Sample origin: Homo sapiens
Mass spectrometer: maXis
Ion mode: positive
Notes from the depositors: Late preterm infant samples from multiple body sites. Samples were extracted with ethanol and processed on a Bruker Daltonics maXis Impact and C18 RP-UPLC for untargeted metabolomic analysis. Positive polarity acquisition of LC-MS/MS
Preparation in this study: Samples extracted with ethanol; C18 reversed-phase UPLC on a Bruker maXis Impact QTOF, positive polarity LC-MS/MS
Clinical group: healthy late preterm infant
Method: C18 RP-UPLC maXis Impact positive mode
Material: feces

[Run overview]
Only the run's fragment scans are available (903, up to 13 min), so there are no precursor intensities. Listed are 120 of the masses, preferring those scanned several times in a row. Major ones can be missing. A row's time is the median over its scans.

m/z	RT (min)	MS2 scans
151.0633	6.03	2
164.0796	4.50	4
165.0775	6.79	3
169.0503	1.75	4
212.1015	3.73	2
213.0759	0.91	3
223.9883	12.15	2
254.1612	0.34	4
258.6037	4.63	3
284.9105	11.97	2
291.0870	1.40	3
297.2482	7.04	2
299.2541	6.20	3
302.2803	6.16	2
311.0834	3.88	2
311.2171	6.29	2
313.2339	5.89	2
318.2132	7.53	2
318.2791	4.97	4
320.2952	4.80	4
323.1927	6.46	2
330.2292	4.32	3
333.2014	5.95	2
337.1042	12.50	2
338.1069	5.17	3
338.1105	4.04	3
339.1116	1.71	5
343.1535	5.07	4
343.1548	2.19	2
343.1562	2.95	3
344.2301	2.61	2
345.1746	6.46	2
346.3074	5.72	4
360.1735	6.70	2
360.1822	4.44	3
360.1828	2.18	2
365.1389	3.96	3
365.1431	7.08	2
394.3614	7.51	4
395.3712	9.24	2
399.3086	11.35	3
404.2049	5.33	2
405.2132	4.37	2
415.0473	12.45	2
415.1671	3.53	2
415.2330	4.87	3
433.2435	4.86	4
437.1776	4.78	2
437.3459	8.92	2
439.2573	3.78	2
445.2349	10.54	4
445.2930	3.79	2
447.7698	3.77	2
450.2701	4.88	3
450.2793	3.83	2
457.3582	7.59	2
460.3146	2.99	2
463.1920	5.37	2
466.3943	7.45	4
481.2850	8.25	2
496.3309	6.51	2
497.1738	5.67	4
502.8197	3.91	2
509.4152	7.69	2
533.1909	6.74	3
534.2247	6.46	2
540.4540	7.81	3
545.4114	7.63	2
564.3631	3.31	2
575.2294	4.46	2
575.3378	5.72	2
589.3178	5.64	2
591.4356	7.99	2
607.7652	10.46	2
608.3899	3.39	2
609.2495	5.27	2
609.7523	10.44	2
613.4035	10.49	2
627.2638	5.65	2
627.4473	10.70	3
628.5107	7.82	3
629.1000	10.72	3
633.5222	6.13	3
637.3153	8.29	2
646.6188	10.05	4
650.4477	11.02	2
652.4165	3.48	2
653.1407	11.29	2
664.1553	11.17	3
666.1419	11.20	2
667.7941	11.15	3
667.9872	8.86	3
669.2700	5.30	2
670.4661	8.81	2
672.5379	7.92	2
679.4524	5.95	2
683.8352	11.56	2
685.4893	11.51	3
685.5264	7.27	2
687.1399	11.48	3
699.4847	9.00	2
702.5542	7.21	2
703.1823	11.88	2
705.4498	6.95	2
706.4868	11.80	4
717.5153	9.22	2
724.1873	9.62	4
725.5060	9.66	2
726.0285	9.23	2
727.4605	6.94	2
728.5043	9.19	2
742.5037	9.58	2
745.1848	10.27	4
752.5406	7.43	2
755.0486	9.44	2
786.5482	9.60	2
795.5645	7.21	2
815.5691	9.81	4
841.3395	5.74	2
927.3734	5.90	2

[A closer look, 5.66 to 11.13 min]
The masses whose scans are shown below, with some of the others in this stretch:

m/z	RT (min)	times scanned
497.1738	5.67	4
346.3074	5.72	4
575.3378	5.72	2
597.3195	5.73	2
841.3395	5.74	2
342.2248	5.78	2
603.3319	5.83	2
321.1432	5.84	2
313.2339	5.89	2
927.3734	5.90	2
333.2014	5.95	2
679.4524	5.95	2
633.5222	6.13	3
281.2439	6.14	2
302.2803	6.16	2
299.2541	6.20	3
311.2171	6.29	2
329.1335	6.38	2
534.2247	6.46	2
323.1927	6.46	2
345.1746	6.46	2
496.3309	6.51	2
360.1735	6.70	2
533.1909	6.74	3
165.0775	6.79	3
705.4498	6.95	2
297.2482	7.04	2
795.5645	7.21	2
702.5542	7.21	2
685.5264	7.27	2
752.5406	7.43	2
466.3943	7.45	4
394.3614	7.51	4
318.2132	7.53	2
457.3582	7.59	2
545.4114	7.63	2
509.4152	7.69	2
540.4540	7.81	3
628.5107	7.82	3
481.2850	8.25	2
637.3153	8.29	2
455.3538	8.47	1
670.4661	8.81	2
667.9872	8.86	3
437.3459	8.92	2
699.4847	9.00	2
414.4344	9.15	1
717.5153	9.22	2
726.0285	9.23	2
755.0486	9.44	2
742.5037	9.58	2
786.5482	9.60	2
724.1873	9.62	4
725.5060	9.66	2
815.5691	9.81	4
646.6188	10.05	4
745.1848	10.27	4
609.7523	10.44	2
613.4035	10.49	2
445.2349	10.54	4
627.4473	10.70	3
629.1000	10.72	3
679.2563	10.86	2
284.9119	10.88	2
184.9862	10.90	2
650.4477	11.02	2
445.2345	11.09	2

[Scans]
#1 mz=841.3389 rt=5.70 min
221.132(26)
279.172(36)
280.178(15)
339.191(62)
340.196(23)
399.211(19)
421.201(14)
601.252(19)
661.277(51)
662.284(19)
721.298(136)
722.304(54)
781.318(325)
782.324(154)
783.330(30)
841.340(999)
Mass differences fit C2H4O2 to 781.318, C6H12O6 to 661.277. Formula: undetermined. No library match.

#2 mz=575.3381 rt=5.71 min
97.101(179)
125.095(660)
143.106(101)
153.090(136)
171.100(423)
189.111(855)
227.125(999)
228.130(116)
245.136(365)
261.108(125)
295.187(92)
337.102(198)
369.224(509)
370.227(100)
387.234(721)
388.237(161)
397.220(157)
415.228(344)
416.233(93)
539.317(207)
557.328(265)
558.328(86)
Best ion formula, uncertain: C29H51O11+. A better scan would help confirm this.

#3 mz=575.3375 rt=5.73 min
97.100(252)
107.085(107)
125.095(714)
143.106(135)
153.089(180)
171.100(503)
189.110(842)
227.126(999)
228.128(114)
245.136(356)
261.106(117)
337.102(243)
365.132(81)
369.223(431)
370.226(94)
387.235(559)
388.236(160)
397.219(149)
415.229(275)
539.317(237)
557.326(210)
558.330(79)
Mass differences fit H2O to 557.326, 2 H2O to 539.317. Small ions: 97.100 C7H13+. Formula: undetermined. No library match.

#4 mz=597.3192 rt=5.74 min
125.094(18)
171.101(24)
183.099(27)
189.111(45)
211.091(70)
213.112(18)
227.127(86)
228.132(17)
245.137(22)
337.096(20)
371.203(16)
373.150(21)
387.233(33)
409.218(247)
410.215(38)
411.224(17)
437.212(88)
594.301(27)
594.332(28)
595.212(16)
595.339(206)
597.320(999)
Formula: undetermined. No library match.

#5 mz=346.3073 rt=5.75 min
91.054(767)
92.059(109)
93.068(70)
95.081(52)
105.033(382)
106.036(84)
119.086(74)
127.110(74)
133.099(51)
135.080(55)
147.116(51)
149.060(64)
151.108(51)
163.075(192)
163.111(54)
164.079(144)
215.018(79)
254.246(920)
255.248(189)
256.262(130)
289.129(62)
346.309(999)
Ranked ion formulas (unconfirmed): C18H40N3O3+, score 0.11. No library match.

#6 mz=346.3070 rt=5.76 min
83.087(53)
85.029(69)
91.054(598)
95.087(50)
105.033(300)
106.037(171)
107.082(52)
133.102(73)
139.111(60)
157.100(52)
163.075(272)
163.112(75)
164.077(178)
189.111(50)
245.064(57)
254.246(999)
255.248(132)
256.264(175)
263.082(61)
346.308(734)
Small ions: 95.087 C7H11+, 85.029 C4H5O2+, 83.087 C6H11+. Formula: undetermined. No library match.

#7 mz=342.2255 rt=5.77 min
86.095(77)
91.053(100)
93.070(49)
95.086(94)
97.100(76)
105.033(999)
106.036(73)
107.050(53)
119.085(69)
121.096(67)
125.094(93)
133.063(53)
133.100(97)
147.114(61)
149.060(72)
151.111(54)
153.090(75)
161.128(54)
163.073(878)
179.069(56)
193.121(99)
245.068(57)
Likely formula C18H28O5 ([M+NH4]+, ion C18H32NO5+).
Possible structures for C18H28O5 [M+NH4]+ (probability): 2-[2-(2-ethoxypropoxy)propoxy]propyl benzoate, CCOC(C)COC(C)COC(C)COC(=O)c1ccccc1, p=24% | CC(C)OCC(C)OCCOCC(C)OC(=O)c1ccccc1, p=5% | other, p=71%
Peak assignments: 91.053 = C7H7+ | 93.070 = C7H9+ | 95.086 = C7H11+ | 97.100 = C7H13+ | 105.033 = C7H5O+ | 107.050 = C7H7O+ | 119.085 = C9H11+ | 149.060 = C9H9O2+ | 151.111 = C10H15O+ | 153.090 = C9H13O2+ | 179.069 = C10H11O3+ | 193.121 = C12H17O2+

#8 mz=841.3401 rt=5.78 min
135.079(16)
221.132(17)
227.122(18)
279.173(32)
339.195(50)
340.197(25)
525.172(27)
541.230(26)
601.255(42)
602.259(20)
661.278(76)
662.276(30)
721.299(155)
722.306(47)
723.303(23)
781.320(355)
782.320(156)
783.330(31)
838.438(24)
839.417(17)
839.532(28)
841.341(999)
Mass differences fit C2H4O2 to 781.320, C6H12O6 to 661.278. Formula: undetermined. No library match.

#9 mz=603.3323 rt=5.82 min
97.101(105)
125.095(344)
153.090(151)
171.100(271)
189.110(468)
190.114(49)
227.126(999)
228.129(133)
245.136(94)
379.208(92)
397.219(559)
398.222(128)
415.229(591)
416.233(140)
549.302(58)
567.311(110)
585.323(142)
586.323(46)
Best ion formula, uncertain: C30H49O12+. What was isolated is the M+2 isotope of that ion.

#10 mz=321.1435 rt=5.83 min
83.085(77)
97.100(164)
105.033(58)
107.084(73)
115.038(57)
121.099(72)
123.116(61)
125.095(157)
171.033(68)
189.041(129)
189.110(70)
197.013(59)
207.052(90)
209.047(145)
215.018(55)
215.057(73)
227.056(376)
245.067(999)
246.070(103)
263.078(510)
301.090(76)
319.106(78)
Small ions: 97.100 C7H13+, 83.085 C6H11+. Formula: undetermined. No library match.

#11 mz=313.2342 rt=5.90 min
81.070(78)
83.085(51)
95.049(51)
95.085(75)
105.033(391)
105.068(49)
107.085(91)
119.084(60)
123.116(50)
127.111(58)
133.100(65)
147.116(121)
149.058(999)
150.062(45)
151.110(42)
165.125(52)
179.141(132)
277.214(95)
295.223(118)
Mass differences fit H2O to 295.223. Small ions: 83.085 C6H11+. Formula: undetermined. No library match.

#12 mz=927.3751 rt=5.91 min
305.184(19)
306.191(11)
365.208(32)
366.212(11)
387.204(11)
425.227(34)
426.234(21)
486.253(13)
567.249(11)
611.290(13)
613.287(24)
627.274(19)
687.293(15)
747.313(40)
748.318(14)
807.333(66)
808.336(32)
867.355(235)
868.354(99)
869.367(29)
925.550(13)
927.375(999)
Mass differences fit C2H4O2 to 867.355, C6H12O6 to 747.313. Formula: undetermined. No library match.

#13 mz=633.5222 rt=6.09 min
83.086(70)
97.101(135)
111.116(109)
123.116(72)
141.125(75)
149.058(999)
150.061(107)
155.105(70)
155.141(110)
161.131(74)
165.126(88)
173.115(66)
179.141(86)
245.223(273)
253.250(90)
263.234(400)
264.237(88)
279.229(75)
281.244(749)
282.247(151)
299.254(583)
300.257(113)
Small ions: 111.116 C8H15+, 97.101 C7H13+, 83.086 C6H11+. Formula: undetermined. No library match.

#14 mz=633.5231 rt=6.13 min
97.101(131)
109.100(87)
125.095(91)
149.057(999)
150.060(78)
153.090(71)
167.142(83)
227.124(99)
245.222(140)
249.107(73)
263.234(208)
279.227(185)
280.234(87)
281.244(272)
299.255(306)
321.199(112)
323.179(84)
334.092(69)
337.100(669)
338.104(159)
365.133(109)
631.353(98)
Small ions: 97.101 C7H13+. Formula: undetermined. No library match.

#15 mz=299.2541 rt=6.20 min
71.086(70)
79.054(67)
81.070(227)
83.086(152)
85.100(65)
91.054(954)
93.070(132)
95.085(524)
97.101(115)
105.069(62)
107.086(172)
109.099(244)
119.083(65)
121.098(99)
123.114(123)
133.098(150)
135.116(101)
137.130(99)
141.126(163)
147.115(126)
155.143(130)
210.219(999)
Small ions: 97.101 C7H13+, 85.100 C6H13+, 83.086 C6H11+, 71.086 C5H11+. Formula: undetermined. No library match.

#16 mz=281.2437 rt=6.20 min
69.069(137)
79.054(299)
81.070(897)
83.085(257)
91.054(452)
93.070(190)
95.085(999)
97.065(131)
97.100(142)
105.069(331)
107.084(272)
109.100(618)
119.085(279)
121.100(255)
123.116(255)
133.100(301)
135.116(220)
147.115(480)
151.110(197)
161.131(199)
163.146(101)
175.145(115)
Small ions: 69.069 C5H9+. Formula: undetermined. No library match.

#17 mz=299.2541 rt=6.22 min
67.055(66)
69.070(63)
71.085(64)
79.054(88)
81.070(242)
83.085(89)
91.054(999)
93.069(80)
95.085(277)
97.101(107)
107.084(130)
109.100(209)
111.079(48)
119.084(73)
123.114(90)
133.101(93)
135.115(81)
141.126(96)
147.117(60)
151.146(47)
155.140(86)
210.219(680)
Small ions: 97.101 C7H13+, 83.085 C6H11+, 71.085 C5H11+, 69.070 C5H9+, 67.055 C5H7+. Formula: undetermined. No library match.

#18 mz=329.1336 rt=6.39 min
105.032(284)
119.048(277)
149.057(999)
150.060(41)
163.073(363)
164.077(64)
Ranked ion formulas (unconfirmed): C12H22N2NaO7+, score 0.13. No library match.

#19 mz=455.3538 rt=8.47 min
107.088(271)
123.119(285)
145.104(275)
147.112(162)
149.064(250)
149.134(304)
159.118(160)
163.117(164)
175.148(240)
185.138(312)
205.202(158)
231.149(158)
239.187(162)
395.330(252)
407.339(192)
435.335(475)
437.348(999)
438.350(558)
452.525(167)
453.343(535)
Composition C30H47O3+; not identified further.
Possible structures for C30H46O3 [M+H]+ (probability): Seocalcitol, C=C1C(=CC=C2CCCC3(C)C2CCC3C(C)C=CC=CC(O)(CC)CC)CC(O)CC1O, p=13% | C=C(C)C1C(=O)CC2(CO)CCC3(C)C(CCC4C5(C)CCC(=O)C(C)(C)C5CCC43C)C12, p=10% | Ganoderic Acid Y, CC(=CCCC(C)C1CCC2(C)C3=CCC4C(C)(CCC(O)C4(C)C)C3=CCC12C)C(=O)O, p=4% | other, p=73%
Peak assignments: 107.088 = C8H11+ | 123.119 = C9H15+ | 145.104 = C11H13+ | 149.134 = C11H17+ | 159.118 = C12H15+ | 175.148 = C13H19+ | 395.330 = C28H43O+ | 437.348 = C30H45O2+

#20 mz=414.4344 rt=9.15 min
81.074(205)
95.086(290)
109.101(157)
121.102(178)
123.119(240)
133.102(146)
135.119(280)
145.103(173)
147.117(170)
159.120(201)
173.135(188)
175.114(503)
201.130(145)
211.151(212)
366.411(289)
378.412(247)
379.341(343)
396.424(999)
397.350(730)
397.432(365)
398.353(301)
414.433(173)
Best ion formula, uncertain: C26H56NO2+.

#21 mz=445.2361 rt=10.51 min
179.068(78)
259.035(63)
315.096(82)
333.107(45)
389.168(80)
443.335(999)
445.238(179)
Best ion formula, uncertain: C20H39NaO7P+. Some main peaks are unassigned, so the spectrum may be mixed.

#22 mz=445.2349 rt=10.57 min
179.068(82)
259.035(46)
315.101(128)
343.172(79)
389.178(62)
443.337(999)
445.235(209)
Best ion formula, uncertain: C20H39NaO7P+. Some main peaks are unassigned, so the spectrum may be mixed.

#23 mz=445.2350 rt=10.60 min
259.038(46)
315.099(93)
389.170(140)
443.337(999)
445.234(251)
Best ion formula, uncertain: C20H39NaO7P+. Some main peaks are unassigned, so the spectrum may be mixed.

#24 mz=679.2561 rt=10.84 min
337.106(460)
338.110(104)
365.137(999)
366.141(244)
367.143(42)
Ranked ion formulas (unconfirmed): C40H39O10+, score 0.21. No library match.

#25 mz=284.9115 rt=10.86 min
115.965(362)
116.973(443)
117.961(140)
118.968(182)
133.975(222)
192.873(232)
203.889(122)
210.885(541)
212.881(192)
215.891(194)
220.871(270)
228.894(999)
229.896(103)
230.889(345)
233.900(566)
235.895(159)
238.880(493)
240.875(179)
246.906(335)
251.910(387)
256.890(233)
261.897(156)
Reads as inorganic or metal-containing ion.

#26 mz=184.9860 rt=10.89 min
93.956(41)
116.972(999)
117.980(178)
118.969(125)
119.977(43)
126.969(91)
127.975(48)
Reads as inorganic or metal-containing ion.

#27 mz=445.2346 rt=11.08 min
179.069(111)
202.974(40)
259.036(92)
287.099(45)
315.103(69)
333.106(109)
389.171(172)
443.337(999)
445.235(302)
Best ion formula, uncertain: C20H39NaO7P+.

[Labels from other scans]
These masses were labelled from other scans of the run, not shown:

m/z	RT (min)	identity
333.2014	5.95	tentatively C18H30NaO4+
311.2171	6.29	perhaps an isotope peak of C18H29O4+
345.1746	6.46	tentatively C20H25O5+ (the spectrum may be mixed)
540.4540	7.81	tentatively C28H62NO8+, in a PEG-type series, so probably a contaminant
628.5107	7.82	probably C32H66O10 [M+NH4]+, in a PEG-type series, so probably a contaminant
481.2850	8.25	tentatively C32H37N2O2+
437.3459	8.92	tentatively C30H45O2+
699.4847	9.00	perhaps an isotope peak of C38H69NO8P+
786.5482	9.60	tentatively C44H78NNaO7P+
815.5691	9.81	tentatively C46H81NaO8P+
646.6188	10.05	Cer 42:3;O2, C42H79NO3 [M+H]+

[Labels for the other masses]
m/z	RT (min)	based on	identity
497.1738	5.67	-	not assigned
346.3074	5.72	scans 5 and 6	not assigned
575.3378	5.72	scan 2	tentatively C29H51O11+
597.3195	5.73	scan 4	not assigned
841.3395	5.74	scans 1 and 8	not assigned
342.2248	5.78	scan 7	probably C18H28O5 [M+NH4]+
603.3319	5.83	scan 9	perhaps an isotope peak of C30H49O12+
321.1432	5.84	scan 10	not assigned
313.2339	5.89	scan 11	not assigned
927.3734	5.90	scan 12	not assigned
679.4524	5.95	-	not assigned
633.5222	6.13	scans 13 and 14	not assigned
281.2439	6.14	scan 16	not assigned
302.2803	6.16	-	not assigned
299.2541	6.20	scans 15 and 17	not assigned
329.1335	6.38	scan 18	not assigned
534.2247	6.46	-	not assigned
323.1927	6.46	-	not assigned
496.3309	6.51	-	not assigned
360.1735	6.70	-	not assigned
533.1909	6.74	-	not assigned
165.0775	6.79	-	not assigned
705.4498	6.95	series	likely an ethoxylated polymer, one of a series 44.026 Da apart in neutral mass
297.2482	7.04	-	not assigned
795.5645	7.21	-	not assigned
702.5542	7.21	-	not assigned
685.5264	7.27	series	likely an ethoxylated polymer, one of a series 44.026 Da apart in neutral mass
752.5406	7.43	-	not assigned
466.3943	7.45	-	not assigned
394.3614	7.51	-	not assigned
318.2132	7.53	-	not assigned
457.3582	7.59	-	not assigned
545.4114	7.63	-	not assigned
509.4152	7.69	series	likely an ethoxylated polymer, one of a series 44.026 Da apart in neutral mass
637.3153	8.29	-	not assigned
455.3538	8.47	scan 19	C30H47O3+
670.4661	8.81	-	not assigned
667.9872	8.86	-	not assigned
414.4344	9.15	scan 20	tentatively C26H56NO2+
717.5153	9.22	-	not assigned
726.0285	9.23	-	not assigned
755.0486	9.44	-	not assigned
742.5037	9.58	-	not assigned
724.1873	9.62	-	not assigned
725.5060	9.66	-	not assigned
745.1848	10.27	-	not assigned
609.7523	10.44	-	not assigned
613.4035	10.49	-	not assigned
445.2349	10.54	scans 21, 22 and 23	tentatively C20H39NaO7P+ (the spectrum may be mixed)
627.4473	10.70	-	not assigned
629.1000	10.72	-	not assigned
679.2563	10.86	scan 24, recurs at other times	not assigned (perhaps background, or a peak's tail)
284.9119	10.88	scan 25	probably an inorganic or metal-containing ion
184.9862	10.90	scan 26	probably an inorganic or metal-containing ion
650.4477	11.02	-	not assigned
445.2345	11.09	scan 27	tentatively C20H39NaO7P+